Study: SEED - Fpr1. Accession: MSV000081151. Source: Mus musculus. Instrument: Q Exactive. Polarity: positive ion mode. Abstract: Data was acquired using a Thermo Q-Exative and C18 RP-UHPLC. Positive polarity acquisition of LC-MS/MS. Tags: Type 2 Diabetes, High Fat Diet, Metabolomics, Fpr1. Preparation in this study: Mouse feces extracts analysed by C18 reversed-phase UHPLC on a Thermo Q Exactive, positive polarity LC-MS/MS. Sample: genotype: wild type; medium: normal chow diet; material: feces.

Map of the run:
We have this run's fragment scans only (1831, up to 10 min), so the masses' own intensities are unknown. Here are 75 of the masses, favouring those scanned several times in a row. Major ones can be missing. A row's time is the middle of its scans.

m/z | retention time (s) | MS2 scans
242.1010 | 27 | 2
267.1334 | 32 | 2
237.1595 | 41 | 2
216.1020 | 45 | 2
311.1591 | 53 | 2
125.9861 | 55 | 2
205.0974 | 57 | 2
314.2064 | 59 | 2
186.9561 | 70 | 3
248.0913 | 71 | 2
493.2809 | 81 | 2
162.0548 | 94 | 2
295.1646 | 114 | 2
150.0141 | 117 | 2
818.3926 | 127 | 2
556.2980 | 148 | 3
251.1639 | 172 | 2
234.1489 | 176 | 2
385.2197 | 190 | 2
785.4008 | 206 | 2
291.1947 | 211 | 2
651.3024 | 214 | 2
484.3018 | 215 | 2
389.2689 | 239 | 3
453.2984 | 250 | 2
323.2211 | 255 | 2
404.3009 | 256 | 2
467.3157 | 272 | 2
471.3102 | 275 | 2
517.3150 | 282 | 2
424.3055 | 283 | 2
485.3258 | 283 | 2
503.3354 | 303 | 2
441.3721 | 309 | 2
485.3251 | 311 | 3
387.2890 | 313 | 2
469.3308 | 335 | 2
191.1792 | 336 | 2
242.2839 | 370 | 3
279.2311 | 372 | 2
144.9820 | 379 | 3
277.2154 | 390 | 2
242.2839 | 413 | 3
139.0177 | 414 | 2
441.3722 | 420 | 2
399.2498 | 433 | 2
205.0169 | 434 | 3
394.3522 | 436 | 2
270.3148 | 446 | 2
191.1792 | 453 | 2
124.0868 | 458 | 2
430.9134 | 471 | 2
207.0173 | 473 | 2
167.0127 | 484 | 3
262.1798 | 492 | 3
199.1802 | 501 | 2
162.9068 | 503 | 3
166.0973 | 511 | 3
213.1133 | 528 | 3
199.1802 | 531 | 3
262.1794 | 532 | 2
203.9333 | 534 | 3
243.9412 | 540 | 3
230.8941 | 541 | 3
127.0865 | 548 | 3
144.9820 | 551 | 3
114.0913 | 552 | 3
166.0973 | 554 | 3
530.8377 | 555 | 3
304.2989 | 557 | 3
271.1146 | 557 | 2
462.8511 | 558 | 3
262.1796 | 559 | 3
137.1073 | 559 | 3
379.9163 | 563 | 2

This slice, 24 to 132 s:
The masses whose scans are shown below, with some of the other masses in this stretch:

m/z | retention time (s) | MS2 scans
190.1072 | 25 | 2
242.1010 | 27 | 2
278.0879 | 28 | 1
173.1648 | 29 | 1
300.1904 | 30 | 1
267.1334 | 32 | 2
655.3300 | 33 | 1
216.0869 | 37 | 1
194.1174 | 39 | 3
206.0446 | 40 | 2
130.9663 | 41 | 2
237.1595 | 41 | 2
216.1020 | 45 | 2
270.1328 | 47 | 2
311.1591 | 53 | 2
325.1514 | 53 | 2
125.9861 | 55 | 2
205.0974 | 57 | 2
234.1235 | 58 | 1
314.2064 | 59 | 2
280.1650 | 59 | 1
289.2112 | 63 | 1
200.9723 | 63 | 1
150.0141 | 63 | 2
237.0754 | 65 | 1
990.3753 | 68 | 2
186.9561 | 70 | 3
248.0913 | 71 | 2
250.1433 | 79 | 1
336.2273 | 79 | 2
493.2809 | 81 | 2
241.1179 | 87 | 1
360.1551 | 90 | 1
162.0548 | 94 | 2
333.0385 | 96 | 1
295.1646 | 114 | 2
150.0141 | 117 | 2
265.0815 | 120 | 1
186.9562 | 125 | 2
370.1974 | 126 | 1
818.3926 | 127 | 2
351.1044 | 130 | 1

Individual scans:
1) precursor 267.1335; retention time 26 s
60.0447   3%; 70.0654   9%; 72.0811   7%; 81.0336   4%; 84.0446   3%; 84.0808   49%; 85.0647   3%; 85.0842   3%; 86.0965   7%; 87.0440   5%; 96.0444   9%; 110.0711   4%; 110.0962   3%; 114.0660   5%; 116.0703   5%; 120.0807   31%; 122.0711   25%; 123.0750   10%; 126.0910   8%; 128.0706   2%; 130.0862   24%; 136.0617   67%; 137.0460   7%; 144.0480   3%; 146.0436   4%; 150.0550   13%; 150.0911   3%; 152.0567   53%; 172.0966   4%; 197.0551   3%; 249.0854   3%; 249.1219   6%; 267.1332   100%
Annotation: Ion formula C13H19N2O4+; adduct and structure open. (p = 0.94). Likely class: Carboxylic acids and derivatives. This scan alone may not settle the call.
Fragment ions:
  60.0447 = C2H6NO+
  70.0654 = C4H8N+
  72.0811 = C4H10N+
  81.0336 = C5H5O+
  84.0808 = C5H10N+
  85.0647 = C5H9O+
  86.0965 = C5H12N+
  87.0440 = C4H7O2+
  96.0444 = C5H6NO+
  116.0703 = C5H10NO2+
  120.0807 = C8H10N+
  126.0910 = C7H12NO+
  130.0862 = C6H12NO2+
  150.0550 = C8H8NO2+
  150.0911 = C9H12NO+
  172.0966 = C8H14NO3+
  197.0551 = C8H9N2O4+
  267.1332 = precursor
Possible structures for C13H18N2O4 [M+H]+ (probability):
  CC(=O)NC(CCCCn1ccc(=O)cc1)C(=O)O (in silico), p=10%
  CC(=O)NC(CCCC[n+]1cccc(O)c1)C(=O)[O-] (in silico), p=3%
  not listed, p=87%

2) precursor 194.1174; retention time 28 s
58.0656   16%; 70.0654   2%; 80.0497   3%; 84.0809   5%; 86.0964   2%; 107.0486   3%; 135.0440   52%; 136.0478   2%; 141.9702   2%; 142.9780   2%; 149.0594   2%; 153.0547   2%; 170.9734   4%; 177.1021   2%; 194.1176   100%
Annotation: Tentatively (4-carboxyphenyl)methyl-trimethylazanium, C[N+](C)(C)Cc1ccc(C(=O)O)cc1 (C11H16NO2, [M]+). (p = 0.54).
Fragment ions:
  58.0656 = C3H8N+
  70.0654 = C4H8N+
  80.0497 = C5H6N+
  84.0809 = C5H10N+
  107.0486 = C7H7O+
  135.0440 = C8H7O2+
  194.1176 = precursor
Possible structures for C11H16NO2 [M]+ (probability):
  (4-carboxyphenyl)methyl-trimethylazanium, C[N+](C)(C)Cc1ccc(C(=O)O)cc1, p=54%
  (3-carboxyphenyl)methyl-trimethylazanium, C[N+](C)(C)Cc1cccc(C(=O)O)c1, p=6%
  not listed, p=40%

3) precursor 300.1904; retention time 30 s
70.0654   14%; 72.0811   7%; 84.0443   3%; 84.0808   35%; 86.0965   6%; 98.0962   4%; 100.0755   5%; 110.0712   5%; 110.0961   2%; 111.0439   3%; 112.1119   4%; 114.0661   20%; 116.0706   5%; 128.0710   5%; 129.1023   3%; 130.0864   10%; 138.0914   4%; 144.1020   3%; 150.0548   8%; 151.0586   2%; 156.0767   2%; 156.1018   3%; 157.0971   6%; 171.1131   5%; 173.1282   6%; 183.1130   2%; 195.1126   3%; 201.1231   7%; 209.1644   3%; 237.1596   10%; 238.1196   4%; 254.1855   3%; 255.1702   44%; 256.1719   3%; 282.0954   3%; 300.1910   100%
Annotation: Best ion formula, uncertain: C14H26N3O4+. Another ion of the same compound would help confirm this. (p = 0.58).
Fragment ions:
  70.0654 = C4H8N+
  72.0811 = C4H10N+
  84.0443 = C4H6NO+
  84.0808 = C5H10N+
  86.0965 = C5H12N+
  98.0962 = C6H12N+
  100.0755 = C5H10NO+
  110.0712 = C5H8N3+
  110.0961 = C7H12N+
  111.0439 = C6H7O2+
  112.1119 = C7H14N+
  114.0661 = C4H8N3O+
  128.0710 = C6H10NO2+
  129.1023 = C6H13N2O+
  130.0864 = C6H12NO2+
  138.0914 = C8H12NO+
  144.1020 = C7H14NO2+
  150.0548 = C8H8NO2+
  156.0767 = C6H10N3O2+
  156.1018 = C8H14NO2+
  157.0971 = C7H13N2O2+
  171.1131 = C8H15N2O2+
  173.1282 = C8H17N2O2+
  183.1130 = C9H15N2O2+
  195.1126 = C10H15N2O2+
  201.1231 = C9H17N2O3+
  209.1644 = C12H21N2O+
  237.1596 = C13H21N2O2+
  254.1855 = C13H24N3O2+
  255.1702 = C13H23N2O3+
  300.1910 = precursor

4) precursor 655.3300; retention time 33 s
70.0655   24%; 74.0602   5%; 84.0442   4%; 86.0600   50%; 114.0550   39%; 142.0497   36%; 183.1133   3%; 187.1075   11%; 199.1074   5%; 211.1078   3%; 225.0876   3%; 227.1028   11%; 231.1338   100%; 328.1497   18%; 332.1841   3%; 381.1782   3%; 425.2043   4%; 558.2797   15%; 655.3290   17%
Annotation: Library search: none. No confident formula. Small ions: 142.0497 C6H8NO3+, 114.0550 C5H8NO2+, 86.0600 C4H8NO+, 74.0602 C3H8NO+, 70.0655 C4H8N+.

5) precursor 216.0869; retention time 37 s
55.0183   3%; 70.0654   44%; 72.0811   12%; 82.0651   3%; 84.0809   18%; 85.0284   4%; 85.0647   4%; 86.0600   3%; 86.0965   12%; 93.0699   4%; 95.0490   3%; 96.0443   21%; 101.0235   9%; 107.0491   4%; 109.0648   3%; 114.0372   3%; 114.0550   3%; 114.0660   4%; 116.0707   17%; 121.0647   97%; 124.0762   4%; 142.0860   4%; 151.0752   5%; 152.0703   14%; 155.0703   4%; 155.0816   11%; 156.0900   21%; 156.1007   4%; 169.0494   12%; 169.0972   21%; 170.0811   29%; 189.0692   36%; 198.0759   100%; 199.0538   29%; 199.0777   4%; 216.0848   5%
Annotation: [M+H]+ of C9H13NO5, probably Succinyl-L-proline, O=C(O)CCC(=O)N1CCCC1C(=O)O. (p = 0.72). Likely class: Carboxylic acids and derivatives.
Fragment ions:
  70.0654 = C4H8N+ pyrrolinium (proline/pyrrolidine immonium)
  72.0811 = C4H10N+
  84.0809 = C5H10N+
  86.0965 = C5H12N+
  93.0699 = C7H9+
  96.0443 = C5H6NO+
  101.0235 = C4H5O3+ from *C(=O)CCC(=O)O
  107.0491 = C7H7O+
  116.0707 = C5H10NO2+ from *N1CCCC1C(=O)O
  121.0647 = C8H9O+
  124.0762 = C7H10NO+
  152.0703 = C8H10NO2+
  169.0494 = C8H9O4+
  170.0811 = C8H12NO3+
  198.0759 = C9H12NO4+
  216.0848 = precursor
Possible structures for C9H13NO5 [M+H]+ (probability):
  Succinyl-L-proline, O=C(O)CCC(=O)N1CCCC1C(=O)O, p=72%
  not listed, p=28%

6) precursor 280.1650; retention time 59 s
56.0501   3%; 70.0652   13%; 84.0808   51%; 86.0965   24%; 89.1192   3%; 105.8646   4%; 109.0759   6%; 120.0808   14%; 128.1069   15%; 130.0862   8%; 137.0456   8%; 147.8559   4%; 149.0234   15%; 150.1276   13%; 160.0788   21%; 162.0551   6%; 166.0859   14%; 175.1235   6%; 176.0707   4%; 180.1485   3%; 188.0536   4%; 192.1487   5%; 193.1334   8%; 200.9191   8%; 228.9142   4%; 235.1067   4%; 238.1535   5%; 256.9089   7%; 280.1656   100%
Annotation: Best ion formula, uncertain: C14H22N3O3+. (p = 0.80).
Fragment ions:
  56.0501 = C3H6N+
  70.0652 = C4H8N+
  84.0808 = C5H10N+
  86.0965 = C5H12N+
  109.0759 = C6H9N2+
  120.0808 = C8H10N+
  128.1069 = C7H14NO+
  130.0862 = C6H12NO2+
  149.0234 = C8H5O3+
  150.1276 = C10H16N+
  162.0551 = C9H8NO2+
  166.0859 = C9H12NO2+
  175.1235 = C11H15N2+
  176.0707 = C10H10NO2+
  180.1485 = C10H18N3+
  192.1487 = C11H18N3+
  193.1334 = C11H17N2O+
  235.1067 = C12H15N2O3+
  280.1656 = precursor

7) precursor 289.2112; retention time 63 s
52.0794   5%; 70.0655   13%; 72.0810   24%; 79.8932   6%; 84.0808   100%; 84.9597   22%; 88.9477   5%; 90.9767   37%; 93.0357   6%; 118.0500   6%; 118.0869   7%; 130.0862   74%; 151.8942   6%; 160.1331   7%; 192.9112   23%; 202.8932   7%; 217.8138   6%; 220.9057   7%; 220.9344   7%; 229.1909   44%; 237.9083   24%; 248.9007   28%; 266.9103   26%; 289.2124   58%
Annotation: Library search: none. Formula candidates: C14H29N2O4+, score 0.13. Losses from the precursor: C2H4O2 to 229.1909. Small ions: 160.1331 C8H18NO2+, 130.0862 C6H12NO2+, 118.0869 C5H12NO2+, 118.0500 C4H8NO3+, 84.0808 C5H10N+, 72.0810 C4H10N+, 70.0655 C4H8N+.

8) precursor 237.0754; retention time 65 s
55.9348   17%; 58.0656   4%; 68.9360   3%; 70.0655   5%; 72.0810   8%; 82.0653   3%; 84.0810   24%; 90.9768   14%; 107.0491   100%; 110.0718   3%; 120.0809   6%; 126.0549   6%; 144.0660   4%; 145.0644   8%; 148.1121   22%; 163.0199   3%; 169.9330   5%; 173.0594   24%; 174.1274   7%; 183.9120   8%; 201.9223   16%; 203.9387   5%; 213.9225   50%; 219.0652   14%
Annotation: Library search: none. No confident formula. Losses from the precursor: H2O to 219.0652, CH2O2 + H2O to 173.0594. Small ions: 126.0549 C6H8NO2+, 107.0491 C7H7O+, 84.0810 C5H10N+, 72.0810 C4H10N+, 70.0655 C4H8N+.

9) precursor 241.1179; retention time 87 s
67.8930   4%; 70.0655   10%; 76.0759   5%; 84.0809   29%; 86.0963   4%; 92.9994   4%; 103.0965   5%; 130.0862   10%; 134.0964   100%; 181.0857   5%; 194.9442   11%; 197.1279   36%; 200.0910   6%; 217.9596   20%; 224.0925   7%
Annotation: C11H17N2O4+; most likely C11H16N2O4 as [M+H]+. No structure assigned. (p = 0.88). Likely class: Carboxylic acids and derivatives.
Fragment ions:
  70.0655 = C4H8N+
  76.0759 = C3H10NO+
  84.0809 = C5H10N+
  130.0862 = C6H12NO2+
  134.0964 = C9H12N+
  181.0857 = C10H13O3+
  197.1279 = C10H17N2O2+
  200.0910 = C9H14NO4+
  224.0925 = C11H14NO4+
Possible structures for C11H16N2O4 [M+H]+ (probability):
  NC(CCCCn1cccc1C(=O)O)C(=O)O (in silico), p=12%
  not listed, p=88%

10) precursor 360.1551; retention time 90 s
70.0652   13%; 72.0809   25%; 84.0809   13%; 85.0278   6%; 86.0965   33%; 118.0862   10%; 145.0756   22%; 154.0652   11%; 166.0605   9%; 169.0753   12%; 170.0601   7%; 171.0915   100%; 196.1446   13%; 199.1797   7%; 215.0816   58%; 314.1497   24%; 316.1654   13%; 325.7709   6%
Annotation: C18H22N3O5+; most likely C18H21N3O5 as [M+H]+. No structure assigned. (p = 0.90).
Fragment ions:
  70.0652 = C4H8N+
  72.0809 = C4H10N+
  84.0809 = C5H10N+
  85.0278 = C4H5O2+
  86.0965 = C5H12N+
  118.0862 = C5H12NO2+
  145.0756 = C9H9N2+
  154.0652 = C11H8N+
  166.0605 = C7H8N3O2+
  169.0753 = C11H9N2+
  170.0601 = C11H8NO+
  171.0915 = C11H11N2+
  196.1446 = C10H18N3O+
  215.0816 = C12H11N2O2+
  314.1497 = C17H20N3O3+
  316.1654 = C17H22N3O3+
Possible structures for C18H21N3O5 [M+H]+ (probability):
  CC(C)C(NC(=O)C1Cc2c([nH]c3ccccc23)C(C(=O)O)N1)C(=O)O (in silico), p=10%
  not listed, p=90%

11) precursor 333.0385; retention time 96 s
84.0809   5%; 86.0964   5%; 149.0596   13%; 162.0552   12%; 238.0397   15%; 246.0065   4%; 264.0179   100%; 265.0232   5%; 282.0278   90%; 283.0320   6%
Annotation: Level 4: C11H12N2O8S | [M+H]+.
Fragment ions:
  84.0809 = C5H10N+
  149.0596 = C9H9O2+
  162.0552 = C9H8NO2+
  238.0397 = C10H10N2O3S+•
  246.0065 = C8H8NO6S+
  264.0179 = C8H10NO7S+

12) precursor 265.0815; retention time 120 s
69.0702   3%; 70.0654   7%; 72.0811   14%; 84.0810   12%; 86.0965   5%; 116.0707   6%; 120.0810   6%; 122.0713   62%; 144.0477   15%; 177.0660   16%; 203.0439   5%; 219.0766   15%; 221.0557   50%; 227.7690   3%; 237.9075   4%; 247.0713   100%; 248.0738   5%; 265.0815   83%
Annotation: Best ion formula, uncertain: C12H13N2O5+. (p = 0.78).
Fragment ions:
  70.0654 = C4H8N+
  120.0810 = C8H10N+
  177.0660 = C9H9N2O2+
  219.0766 = C11H11N2O3+
  221.0557 = C10H9N2O4+
  247.0713 = C12H11N2O4+
  265.0815 = precursor

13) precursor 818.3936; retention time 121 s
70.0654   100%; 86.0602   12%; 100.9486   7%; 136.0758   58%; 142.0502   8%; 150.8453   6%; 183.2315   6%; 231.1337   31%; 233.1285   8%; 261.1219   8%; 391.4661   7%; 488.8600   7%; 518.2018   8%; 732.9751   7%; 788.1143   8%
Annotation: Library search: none. No confident formula. Small ions: 142.0502 C6H8NO3+, 136.0758 C8H10NO+, 86.0602 C4H8NO+, 70.0654 C4H8N+.

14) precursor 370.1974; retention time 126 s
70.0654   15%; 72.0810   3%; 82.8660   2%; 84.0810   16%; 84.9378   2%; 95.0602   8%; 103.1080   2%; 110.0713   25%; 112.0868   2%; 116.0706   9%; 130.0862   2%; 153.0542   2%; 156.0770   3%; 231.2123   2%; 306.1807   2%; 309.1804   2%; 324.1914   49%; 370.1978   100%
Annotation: C17H28N3O6+; most likely C17H27N3O6 as [M+H]+. No structure assigned. (p = 0.86). Likely class: Carboxylic acids and derivatives.
Fragment ions:
  70.0654 = C4H8N+
  72.0810 = C4H10N+
  84.0810 = C5H10N+
  95.0602 = C5H7N2+
  110.0713 = C5H8N3+
  112.0868 = C5H10N3+
  116.0706 = C5H10NO2+
  130.0862 = C6H12NO2+
  153.0542 = C8H9O3+
  156.0770 = C6H10N3O2+
  306.1807 = C16H24N3O3+
  309.1804 = C16H25N2O4+
  324.1914 = C16H26N3O4+
  370.1978 = precursor
Possible structures for C17H27N3O6 [M+H]+ (probability):
  O=C(O)CCCCCCCCC(O)C(=O)NC(Cc1cnc[nH]1)C(=O)O (in silico), p=9%
  O=C(O)CCCCCCCC(O)CC(=O)NC(Cc1cnc[nH]1)C(=O)O (in silico), p=5%
  not listed, p=86%

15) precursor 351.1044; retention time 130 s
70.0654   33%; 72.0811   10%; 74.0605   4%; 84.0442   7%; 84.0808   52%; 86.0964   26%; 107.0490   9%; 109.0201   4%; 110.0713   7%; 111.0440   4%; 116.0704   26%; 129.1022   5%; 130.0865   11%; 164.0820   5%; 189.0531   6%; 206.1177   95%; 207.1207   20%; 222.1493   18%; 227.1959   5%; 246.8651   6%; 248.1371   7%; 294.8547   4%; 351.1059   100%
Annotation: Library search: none. No confident formula. Small ions: 130.0865 C6H12NO2+, 129.1022 C6H13N2O+, 116.0704 C5H10NO2+, 110.0713 C5H8N3+, 107.0490 C7H7O+, 86.0964 C5H12N+, 84.0808 C5H10N+, 84.0442 C4H6NO+, 72.0811 C4H10N+, 70.0654 C4H8N+.

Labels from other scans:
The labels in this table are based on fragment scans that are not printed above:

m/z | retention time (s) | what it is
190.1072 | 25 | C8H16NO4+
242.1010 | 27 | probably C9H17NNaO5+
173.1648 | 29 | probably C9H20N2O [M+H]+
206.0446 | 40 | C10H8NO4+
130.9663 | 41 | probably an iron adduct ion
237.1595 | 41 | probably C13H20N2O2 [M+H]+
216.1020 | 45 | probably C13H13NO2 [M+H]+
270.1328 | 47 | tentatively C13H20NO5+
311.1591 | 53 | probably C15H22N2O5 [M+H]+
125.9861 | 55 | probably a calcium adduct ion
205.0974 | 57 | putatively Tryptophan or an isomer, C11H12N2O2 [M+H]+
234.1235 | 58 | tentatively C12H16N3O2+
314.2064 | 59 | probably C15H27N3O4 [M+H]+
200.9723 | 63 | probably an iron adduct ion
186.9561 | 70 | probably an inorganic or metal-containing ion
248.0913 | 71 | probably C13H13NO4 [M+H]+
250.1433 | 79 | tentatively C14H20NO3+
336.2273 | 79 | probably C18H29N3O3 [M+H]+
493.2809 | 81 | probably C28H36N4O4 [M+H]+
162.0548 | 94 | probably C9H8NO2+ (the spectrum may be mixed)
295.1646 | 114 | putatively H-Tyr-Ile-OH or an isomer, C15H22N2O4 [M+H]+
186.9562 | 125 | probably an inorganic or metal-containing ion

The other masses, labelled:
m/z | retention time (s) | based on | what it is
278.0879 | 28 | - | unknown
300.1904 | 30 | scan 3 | tentatively C14H26N3O4+
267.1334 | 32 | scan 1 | probably C13H19N2O4+
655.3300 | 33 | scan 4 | unknown
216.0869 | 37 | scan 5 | likely Succinyl-L-proline, C9H13NO5 [M+H]+
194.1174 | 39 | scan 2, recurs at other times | tentatively (4-carboxyphenyl)methyl-trimethylazanium, C11H16NO2 [M]+, usually a lab contaminant (perhaps background, or a peak's tail)
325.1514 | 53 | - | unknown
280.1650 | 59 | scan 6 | tentatively C14H22N3O3+
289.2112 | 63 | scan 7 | unknown
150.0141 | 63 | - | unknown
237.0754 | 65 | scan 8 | unknown
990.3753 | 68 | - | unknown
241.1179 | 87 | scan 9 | probably C11H16N2O4 [M+H]+
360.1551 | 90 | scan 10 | probably C18H21N3O5 [M+H]+
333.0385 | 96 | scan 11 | probably C11H12N2O8S [M+H]+
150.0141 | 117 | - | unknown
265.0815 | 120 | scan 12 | tentatively C12H13N2O5+
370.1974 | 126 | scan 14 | probably C17H27N3O6 [M+H]+
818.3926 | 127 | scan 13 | unknown
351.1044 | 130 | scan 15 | unknown